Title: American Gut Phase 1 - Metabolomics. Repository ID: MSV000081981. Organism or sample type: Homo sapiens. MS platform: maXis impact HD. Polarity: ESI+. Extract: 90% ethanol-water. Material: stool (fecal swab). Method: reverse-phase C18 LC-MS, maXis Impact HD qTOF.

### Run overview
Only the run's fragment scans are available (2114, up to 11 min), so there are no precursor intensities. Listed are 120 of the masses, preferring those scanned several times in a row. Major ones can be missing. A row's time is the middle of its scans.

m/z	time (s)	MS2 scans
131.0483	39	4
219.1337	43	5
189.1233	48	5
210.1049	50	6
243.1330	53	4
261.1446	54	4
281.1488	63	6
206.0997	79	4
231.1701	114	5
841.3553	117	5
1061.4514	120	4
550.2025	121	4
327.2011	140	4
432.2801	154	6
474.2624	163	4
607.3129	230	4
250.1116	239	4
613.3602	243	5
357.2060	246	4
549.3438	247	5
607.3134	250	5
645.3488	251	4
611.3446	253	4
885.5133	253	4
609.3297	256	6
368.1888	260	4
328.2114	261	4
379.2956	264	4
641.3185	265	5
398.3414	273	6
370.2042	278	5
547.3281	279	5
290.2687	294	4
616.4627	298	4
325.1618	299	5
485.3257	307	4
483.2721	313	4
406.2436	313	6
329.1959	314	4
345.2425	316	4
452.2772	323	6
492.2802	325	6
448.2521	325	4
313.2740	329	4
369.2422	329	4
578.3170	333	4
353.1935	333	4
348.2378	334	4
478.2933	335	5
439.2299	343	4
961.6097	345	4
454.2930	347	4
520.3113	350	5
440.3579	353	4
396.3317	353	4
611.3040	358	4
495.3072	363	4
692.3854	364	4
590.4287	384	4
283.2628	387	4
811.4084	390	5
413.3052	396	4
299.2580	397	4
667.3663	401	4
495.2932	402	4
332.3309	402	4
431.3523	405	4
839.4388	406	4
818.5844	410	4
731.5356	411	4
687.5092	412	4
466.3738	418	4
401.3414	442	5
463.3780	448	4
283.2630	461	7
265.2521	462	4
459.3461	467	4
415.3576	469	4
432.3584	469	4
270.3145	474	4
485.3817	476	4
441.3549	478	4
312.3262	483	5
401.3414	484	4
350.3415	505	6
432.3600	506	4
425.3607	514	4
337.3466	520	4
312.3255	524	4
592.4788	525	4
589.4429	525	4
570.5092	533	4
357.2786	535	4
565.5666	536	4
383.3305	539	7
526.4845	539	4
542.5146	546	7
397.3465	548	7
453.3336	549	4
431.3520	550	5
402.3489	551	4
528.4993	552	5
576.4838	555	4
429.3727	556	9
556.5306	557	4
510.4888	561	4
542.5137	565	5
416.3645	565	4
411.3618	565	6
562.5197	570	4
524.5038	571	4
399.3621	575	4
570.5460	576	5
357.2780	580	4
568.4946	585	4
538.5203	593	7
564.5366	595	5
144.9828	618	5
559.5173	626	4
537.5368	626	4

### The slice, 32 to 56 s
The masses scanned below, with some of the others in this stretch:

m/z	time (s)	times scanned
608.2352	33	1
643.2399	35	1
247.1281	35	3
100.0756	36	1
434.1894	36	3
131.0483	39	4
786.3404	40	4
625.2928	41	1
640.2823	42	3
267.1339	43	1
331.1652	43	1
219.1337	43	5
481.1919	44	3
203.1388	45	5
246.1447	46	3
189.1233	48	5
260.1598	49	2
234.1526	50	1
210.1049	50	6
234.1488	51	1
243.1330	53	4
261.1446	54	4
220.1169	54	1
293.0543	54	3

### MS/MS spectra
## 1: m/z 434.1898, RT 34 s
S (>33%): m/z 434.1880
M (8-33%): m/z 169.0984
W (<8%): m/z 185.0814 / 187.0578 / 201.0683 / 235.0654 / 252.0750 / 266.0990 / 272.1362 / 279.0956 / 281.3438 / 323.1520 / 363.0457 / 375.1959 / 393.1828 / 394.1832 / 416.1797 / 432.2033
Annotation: Precursor loses H2O to 416.1797, C6H10O5 to 272.1362. Formula candidates: C22H26F2N3O4+ 0.14. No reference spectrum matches.

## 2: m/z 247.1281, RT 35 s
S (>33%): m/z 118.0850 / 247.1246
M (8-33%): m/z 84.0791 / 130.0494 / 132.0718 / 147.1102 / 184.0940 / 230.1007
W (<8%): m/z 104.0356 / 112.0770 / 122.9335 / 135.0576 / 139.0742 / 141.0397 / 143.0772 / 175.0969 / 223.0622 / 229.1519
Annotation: Precursor loses NH3 to 230.1007, C5H7NO3 to 118.0850. By mass alone: 130.0494 C5H8NO3+, 118.0850 C5H12NO2+. No confident formula. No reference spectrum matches.

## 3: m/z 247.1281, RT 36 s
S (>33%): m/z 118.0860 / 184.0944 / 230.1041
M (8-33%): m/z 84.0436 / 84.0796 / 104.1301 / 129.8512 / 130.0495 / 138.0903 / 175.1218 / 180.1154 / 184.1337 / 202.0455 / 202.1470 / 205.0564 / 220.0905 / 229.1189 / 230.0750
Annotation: Precursor loses C5H7NO3 to 118.0860. By mass alone: 130.0495 C5H8NO3+, 118.0860 C5H12NO2+, 84.0796 C5H10N+, 84.0436 C4H6NO+. No confident formula. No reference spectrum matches.

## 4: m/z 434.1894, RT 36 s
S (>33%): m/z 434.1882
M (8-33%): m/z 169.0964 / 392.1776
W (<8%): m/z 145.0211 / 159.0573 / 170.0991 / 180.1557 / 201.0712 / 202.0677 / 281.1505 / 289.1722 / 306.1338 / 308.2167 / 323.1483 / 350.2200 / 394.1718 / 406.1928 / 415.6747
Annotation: Precursor loses CO to 406.1928, C2H2O to 392.1776. No confident formula. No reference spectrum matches.

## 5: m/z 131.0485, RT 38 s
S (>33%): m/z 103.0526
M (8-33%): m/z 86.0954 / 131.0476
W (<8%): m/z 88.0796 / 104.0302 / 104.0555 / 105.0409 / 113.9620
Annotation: Precursor loses CO to 103.0526. No confident formula. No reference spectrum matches.

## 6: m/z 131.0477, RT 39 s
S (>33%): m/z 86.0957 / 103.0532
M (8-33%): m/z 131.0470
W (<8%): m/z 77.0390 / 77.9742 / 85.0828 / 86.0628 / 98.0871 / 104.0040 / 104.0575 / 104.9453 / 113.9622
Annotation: Precursor loses CO to 103.0532. By mass alone: 103.0532 C8H7+, 77.0390 C6H5+. No confident formula. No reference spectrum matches.

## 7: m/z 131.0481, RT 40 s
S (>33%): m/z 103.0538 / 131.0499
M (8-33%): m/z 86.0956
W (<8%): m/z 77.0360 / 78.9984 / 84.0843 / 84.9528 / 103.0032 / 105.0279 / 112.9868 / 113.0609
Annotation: Precursor loses CO to 103.0538. By mass alone: 103.0538 C8H7+. No confident formula. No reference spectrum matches.

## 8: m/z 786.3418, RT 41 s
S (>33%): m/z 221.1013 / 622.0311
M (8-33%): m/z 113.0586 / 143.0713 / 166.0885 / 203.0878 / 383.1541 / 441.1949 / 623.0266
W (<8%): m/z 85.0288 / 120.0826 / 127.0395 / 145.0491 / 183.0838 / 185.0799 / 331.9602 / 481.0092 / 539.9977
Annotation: By mass alone: 127.0395 C6H7O3+, 85.0288 C4H5O2+. No confident formula. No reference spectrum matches.

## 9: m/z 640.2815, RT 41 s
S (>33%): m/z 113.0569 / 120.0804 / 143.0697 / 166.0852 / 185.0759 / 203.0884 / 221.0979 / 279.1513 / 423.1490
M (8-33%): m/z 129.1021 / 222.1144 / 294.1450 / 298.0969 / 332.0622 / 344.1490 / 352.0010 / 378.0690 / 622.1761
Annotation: By mass alone: 120.0804 C8H10N+. No confident formula. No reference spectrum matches.

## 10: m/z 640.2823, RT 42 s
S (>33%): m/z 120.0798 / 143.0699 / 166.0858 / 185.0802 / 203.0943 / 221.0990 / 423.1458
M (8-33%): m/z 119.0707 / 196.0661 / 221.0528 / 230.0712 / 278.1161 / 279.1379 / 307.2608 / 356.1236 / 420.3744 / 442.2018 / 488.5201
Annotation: By mass alone: 120.0798 C8H10N+, 119.0707 C5H11O3+. No confident formula. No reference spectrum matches.

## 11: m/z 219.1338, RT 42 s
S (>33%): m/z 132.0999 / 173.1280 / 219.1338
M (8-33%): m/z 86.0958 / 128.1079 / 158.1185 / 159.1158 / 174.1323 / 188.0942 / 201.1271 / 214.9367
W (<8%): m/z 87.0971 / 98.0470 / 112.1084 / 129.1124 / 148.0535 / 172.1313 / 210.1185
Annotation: C9H19N2O4+; most likely C9H18N2O4 as [M+H]+. No structure assigned.

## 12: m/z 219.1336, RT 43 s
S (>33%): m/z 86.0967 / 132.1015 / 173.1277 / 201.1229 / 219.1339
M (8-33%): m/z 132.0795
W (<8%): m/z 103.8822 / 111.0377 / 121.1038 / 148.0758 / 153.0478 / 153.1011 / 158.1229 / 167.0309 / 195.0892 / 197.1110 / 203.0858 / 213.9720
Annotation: Tentatively Serylleucine, CC(C)CC(NC(=O)C(N)CO)C(=O)O or a related isomer (C9H18N2O4, [M+H]+). Likely class: Carboxylic acids and derivatives.
Peak assignments: 219.1339 = C9H19N2O4+ precursor; 201.1229 = C9H17N2O3+ loss of H2O; 173.1277 = C8H17N2O2+ loss of CH2O2; 153.1011 = C8H13N2O+; 148.0758 = C9H10NO+; 132.1015 = C6H14NO2+ loss of C3H5NO2; 86.0967 = C5H12N+

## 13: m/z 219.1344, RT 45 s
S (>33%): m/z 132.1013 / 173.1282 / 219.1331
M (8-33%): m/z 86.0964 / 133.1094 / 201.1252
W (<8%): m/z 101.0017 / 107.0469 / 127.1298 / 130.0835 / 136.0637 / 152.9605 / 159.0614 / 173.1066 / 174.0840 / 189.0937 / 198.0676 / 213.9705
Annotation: C9H19N2O4+; most likely C9H18N2O4 as [M+H]+. No structure assigned. This scan alone may not settle the call.
Peak assignments: 219.1331 = C9H19N2O4+ precursor; 173.1282 = C8H17N2O2+ loss of CH2O2; 136.0637 = C7H8N2O+•; 132.1013 = C6H14NO2+ loss of C3H5NO2; 86.0964 = C5H12N+
Ranked candidates for C9H18N2O4 [M+H]+: Serylleucine, CC(C)CC(NC(=O)C(N)CO)C(=O)O: 0.35; CC(C)CC(NC(=O)C(O)CN)C(=O)O: 0.07; Ser-Ile, CCC(C)C(NC(=O)C(N)CO)C(=O)O: 0.03; other: 0.55

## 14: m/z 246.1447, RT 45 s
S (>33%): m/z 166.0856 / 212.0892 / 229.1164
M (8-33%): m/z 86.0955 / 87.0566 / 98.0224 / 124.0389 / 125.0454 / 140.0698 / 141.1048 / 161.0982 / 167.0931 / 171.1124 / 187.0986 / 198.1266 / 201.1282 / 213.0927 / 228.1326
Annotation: C10H20N3O4+; most likely C10H19N3O4 as [M+H]+. No structure assigned. Likely class: Carboxylic acids and derivatives.
Peak assignments: 229.1164 = C10H17N2O4+ loss of NH3; 228.1326 = C10H18N3O3+ loss of H2O; 171.1124 = C8H15N2O2+ loss of C2H5NO2; 167.0931 = C9H13NO2+•; 166.0856 = C9H12NO2+; 140.0698 = C7H10NO2+; 124.0389 = C6H6NO2+; 86.0955 = C5H12N+
Ranked candidates for C10H19N3O4 [M+H]+: Asparaginyl-Isoleucine, CCC(C)C(NC(=O)C(N)CC(N)=O)C(=O)O: 0.42; CCC(C)(CNC(=O)C(N)CC(N)=O)C(=O)O: 0.08; other: 0.50

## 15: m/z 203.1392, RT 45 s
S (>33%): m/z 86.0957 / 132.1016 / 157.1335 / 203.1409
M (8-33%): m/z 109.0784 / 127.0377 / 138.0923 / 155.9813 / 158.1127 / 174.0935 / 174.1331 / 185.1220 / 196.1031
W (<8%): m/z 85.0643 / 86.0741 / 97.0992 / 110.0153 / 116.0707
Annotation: Precursor loses CH2O2 to 157.1335. Formula candidates: C9H19N2O3+ 0.69. If right, neutral C9H18N2O3, [M+H]+. If C9H19N2O3+: assigned ions: 157.1335 C8H17N2O+, 132.1016 C6H14NO2+, 116.0707 C5H10NO2+, 86.0957 C5H12N+, 85.0643 C5H9O+. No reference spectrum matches.

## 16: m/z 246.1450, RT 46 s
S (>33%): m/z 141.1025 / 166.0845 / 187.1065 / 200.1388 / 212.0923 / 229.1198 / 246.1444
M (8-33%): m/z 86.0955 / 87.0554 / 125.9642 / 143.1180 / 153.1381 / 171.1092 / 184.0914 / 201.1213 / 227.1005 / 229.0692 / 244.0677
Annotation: The ion is C10H20N3O4+. This scan alone may not settle the call.

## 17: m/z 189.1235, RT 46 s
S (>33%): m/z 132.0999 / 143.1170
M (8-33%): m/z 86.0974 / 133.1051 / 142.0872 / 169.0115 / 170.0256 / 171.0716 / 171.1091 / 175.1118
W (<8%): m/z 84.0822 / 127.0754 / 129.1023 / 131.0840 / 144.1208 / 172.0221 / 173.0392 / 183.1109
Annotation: The ion is C8H17N2O3+. This scan alone may not settle the call.

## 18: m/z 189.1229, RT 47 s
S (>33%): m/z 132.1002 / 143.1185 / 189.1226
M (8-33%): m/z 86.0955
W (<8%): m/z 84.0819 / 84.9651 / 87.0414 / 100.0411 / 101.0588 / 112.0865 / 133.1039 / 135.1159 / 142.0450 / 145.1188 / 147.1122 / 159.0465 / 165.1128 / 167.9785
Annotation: C8H17N2O3+; most likely C8H16N2O3 as [M+H]+. No structure assigned. Likely class: Carboxylic acids and derivatives. This scan alone may not settle the call.
Peak assignments: 189.1226 = C8H17N2O3+ precursor; 147.1122 = C6H15N2O2+ loss of C2H2O; 143.1185 = C7H15N2O+ loss of CH2O2; 101.0588 = C5H9O2+ loss of C3H8N2O; 86.0955 = C5H12N+
Ranked candidates for C8H16N2O3 [M+H]+: Gly-Ile, CCC(C)C(NC(=O)CN)C(=O)O: 0.15; other: 0.85

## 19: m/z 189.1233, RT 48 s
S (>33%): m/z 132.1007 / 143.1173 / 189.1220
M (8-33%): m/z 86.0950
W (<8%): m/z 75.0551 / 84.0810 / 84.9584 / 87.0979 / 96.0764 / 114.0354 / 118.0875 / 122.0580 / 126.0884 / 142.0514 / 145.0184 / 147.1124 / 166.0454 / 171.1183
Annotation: C8H17N2O3+; most likely C8H16N2O3 as [M+H]+. No structure assigned. Likely class: Carboxylic acids and derivatives. This scan alone may not settle the call.
Peak assignments: 189.1220 = C8H17N2O3+ precursor; 147.1124 = C6H15N2O2+ loss of C2H2O; 143.1173 = C7H15N2O+ loss of CH2O2; 132.1007 = C6H14NO2+ loss of C2H3NO; 84.0810 = C5H10N+; 75.0551 = C2H7N2O+
Ranked candidates for C8H16N2O3 [M+H]+: Gly-Ile, CCC(C)C(NC(=O)CN)C(=O)O: 0.15; other: 0.85

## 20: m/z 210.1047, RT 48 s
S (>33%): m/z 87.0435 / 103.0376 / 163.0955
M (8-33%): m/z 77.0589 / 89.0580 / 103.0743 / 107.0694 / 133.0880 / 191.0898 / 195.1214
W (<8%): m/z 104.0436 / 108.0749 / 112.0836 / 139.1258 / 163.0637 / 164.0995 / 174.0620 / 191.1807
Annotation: No confident formula. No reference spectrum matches.

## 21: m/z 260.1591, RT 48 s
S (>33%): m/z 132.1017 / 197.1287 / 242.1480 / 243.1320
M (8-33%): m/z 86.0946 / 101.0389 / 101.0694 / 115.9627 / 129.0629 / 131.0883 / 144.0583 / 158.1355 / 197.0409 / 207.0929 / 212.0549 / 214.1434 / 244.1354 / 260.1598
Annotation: Tentative composition C11H22N3O4+.
Peak assignments: 260.1598 = C11H22N3O4+ precursor; 243.1320 = C11H19N2O4+ loss of NH3; 242.1480 = C11H20N3O3+ loss of H2O; 197.1287 = C10H17N2O2+ loss of CH5NO2; 132.1017 = C6H14NO2+; 101.0389 = C8H5+
Ranked candidates for C11H21N3O4 [M+H]+: CC(C)CC(NC(=O)CCC(N)C(N)=O)C(=O)O (in silico): 0.11; other: 0.89

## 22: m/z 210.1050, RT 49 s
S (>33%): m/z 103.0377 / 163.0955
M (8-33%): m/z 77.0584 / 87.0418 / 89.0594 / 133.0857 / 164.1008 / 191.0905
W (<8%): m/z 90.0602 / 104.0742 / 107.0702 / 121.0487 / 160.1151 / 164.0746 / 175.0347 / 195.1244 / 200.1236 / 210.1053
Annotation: No confident formula. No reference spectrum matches.

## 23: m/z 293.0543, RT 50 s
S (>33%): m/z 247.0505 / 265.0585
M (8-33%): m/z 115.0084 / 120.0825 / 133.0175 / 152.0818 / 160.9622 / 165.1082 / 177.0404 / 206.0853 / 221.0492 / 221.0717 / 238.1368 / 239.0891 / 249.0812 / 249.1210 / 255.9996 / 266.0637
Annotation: Tentative composition C16H9N2O4+. This scan alone may not settle the call.

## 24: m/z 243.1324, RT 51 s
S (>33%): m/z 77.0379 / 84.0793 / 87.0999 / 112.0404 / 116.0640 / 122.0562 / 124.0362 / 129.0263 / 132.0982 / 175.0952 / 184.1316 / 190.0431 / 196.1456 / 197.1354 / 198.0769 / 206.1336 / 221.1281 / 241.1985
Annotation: Tentative composition C11H19N2O4+. This scan alone may not settle the call.

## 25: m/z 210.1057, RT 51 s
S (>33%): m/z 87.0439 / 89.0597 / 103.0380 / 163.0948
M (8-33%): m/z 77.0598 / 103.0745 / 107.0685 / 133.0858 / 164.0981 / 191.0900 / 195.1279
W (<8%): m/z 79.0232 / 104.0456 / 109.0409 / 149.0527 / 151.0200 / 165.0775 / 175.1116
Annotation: By mass alone: 103.0380 C4H7O3+. No confident formula. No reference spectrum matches.

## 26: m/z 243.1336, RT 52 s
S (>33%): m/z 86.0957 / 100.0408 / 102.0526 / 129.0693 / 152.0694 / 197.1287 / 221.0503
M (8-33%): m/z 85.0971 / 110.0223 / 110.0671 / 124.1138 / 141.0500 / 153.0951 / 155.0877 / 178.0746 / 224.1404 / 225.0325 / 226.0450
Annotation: Tentative composition C11H19N2O4+.

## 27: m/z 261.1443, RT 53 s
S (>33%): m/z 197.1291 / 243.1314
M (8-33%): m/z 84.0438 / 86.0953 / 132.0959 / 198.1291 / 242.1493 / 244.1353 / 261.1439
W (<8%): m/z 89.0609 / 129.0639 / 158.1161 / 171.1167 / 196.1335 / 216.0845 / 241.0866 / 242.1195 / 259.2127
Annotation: The ion is C11H21N2O5+. This scan alone may not settle the call.

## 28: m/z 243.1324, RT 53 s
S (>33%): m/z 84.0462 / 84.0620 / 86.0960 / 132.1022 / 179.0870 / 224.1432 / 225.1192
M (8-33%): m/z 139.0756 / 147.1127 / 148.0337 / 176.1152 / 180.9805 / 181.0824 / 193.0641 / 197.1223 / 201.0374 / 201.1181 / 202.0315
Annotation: The ion is C11H19N2O4+. This scan alone may not settle the call.

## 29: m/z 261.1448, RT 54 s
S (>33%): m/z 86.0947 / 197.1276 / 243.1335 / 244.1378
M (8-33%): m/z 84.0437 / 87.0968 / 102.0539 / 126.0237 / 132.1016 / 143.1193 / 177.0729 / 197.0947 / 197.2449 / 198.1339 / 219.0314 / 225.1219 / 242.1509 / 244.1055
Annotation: C11H21N2O5+; most likely C11H20N2O5 as [M+H]+. No structure assigned. This scan alone may not settle the call.
Peak assignments: 243.1335 = C11H19N2O4+ loss of H2O; 225.1219 = C11H17N2O3+ loss of 2 H2O; 197.1276 = C10H17N2O2+ loss of CH2O2 + H2O; 132.1016 = C6H14NO2+; 102.0539 = C4H8NO2+; 84.0437 = C4H6NO+

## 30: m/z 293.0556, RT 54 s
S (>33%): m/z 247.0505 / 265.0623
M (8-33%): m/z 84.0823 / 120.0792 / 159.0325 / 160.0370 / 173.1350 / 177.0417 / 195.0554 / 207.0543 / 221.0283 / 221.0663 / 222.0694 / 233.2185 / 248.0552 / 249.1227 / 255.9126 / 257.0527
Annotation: Tentative composition C16H9N2O4+. This scan alone may not settle the call.

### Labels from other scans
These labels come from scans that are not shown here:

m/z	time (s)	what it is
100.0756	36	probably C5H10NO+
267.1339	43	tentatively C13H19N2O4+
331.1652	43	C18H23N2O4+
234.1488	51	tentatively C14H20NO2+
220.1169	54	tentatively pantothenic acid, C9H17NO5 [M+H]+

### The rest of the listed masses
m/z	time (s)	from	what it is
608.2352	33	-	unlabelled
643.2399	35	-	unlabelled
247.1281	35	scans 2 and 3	unlabelled
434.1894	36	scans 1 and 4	unlabelled
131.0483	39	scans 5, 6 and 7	unlabelled
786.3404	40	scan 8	unlabelled
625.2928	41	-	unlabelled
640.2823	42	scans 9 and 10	unlabelled
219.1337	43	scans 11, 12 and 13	tentatively Serylleucine or an isomer, C9H18N2O4 [M+H]+
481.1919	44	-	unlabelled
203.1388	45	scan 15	unlabelled
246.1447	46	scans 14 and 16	probably C10H19N3O4 [M+H]+
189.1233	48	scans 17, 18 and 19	probably C8H16N2O3 [M+H]+
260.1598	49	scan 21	tentatively C11H22N3O4+
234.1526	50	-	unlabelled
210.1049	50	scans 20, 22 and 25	unlabelled
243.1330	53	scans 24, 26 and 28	tentatively C11H19N2O4+
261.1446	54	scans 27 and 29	probably C11H20N2O5 [M+H]+
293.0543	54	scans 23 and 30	tentatively C16H9N2O4+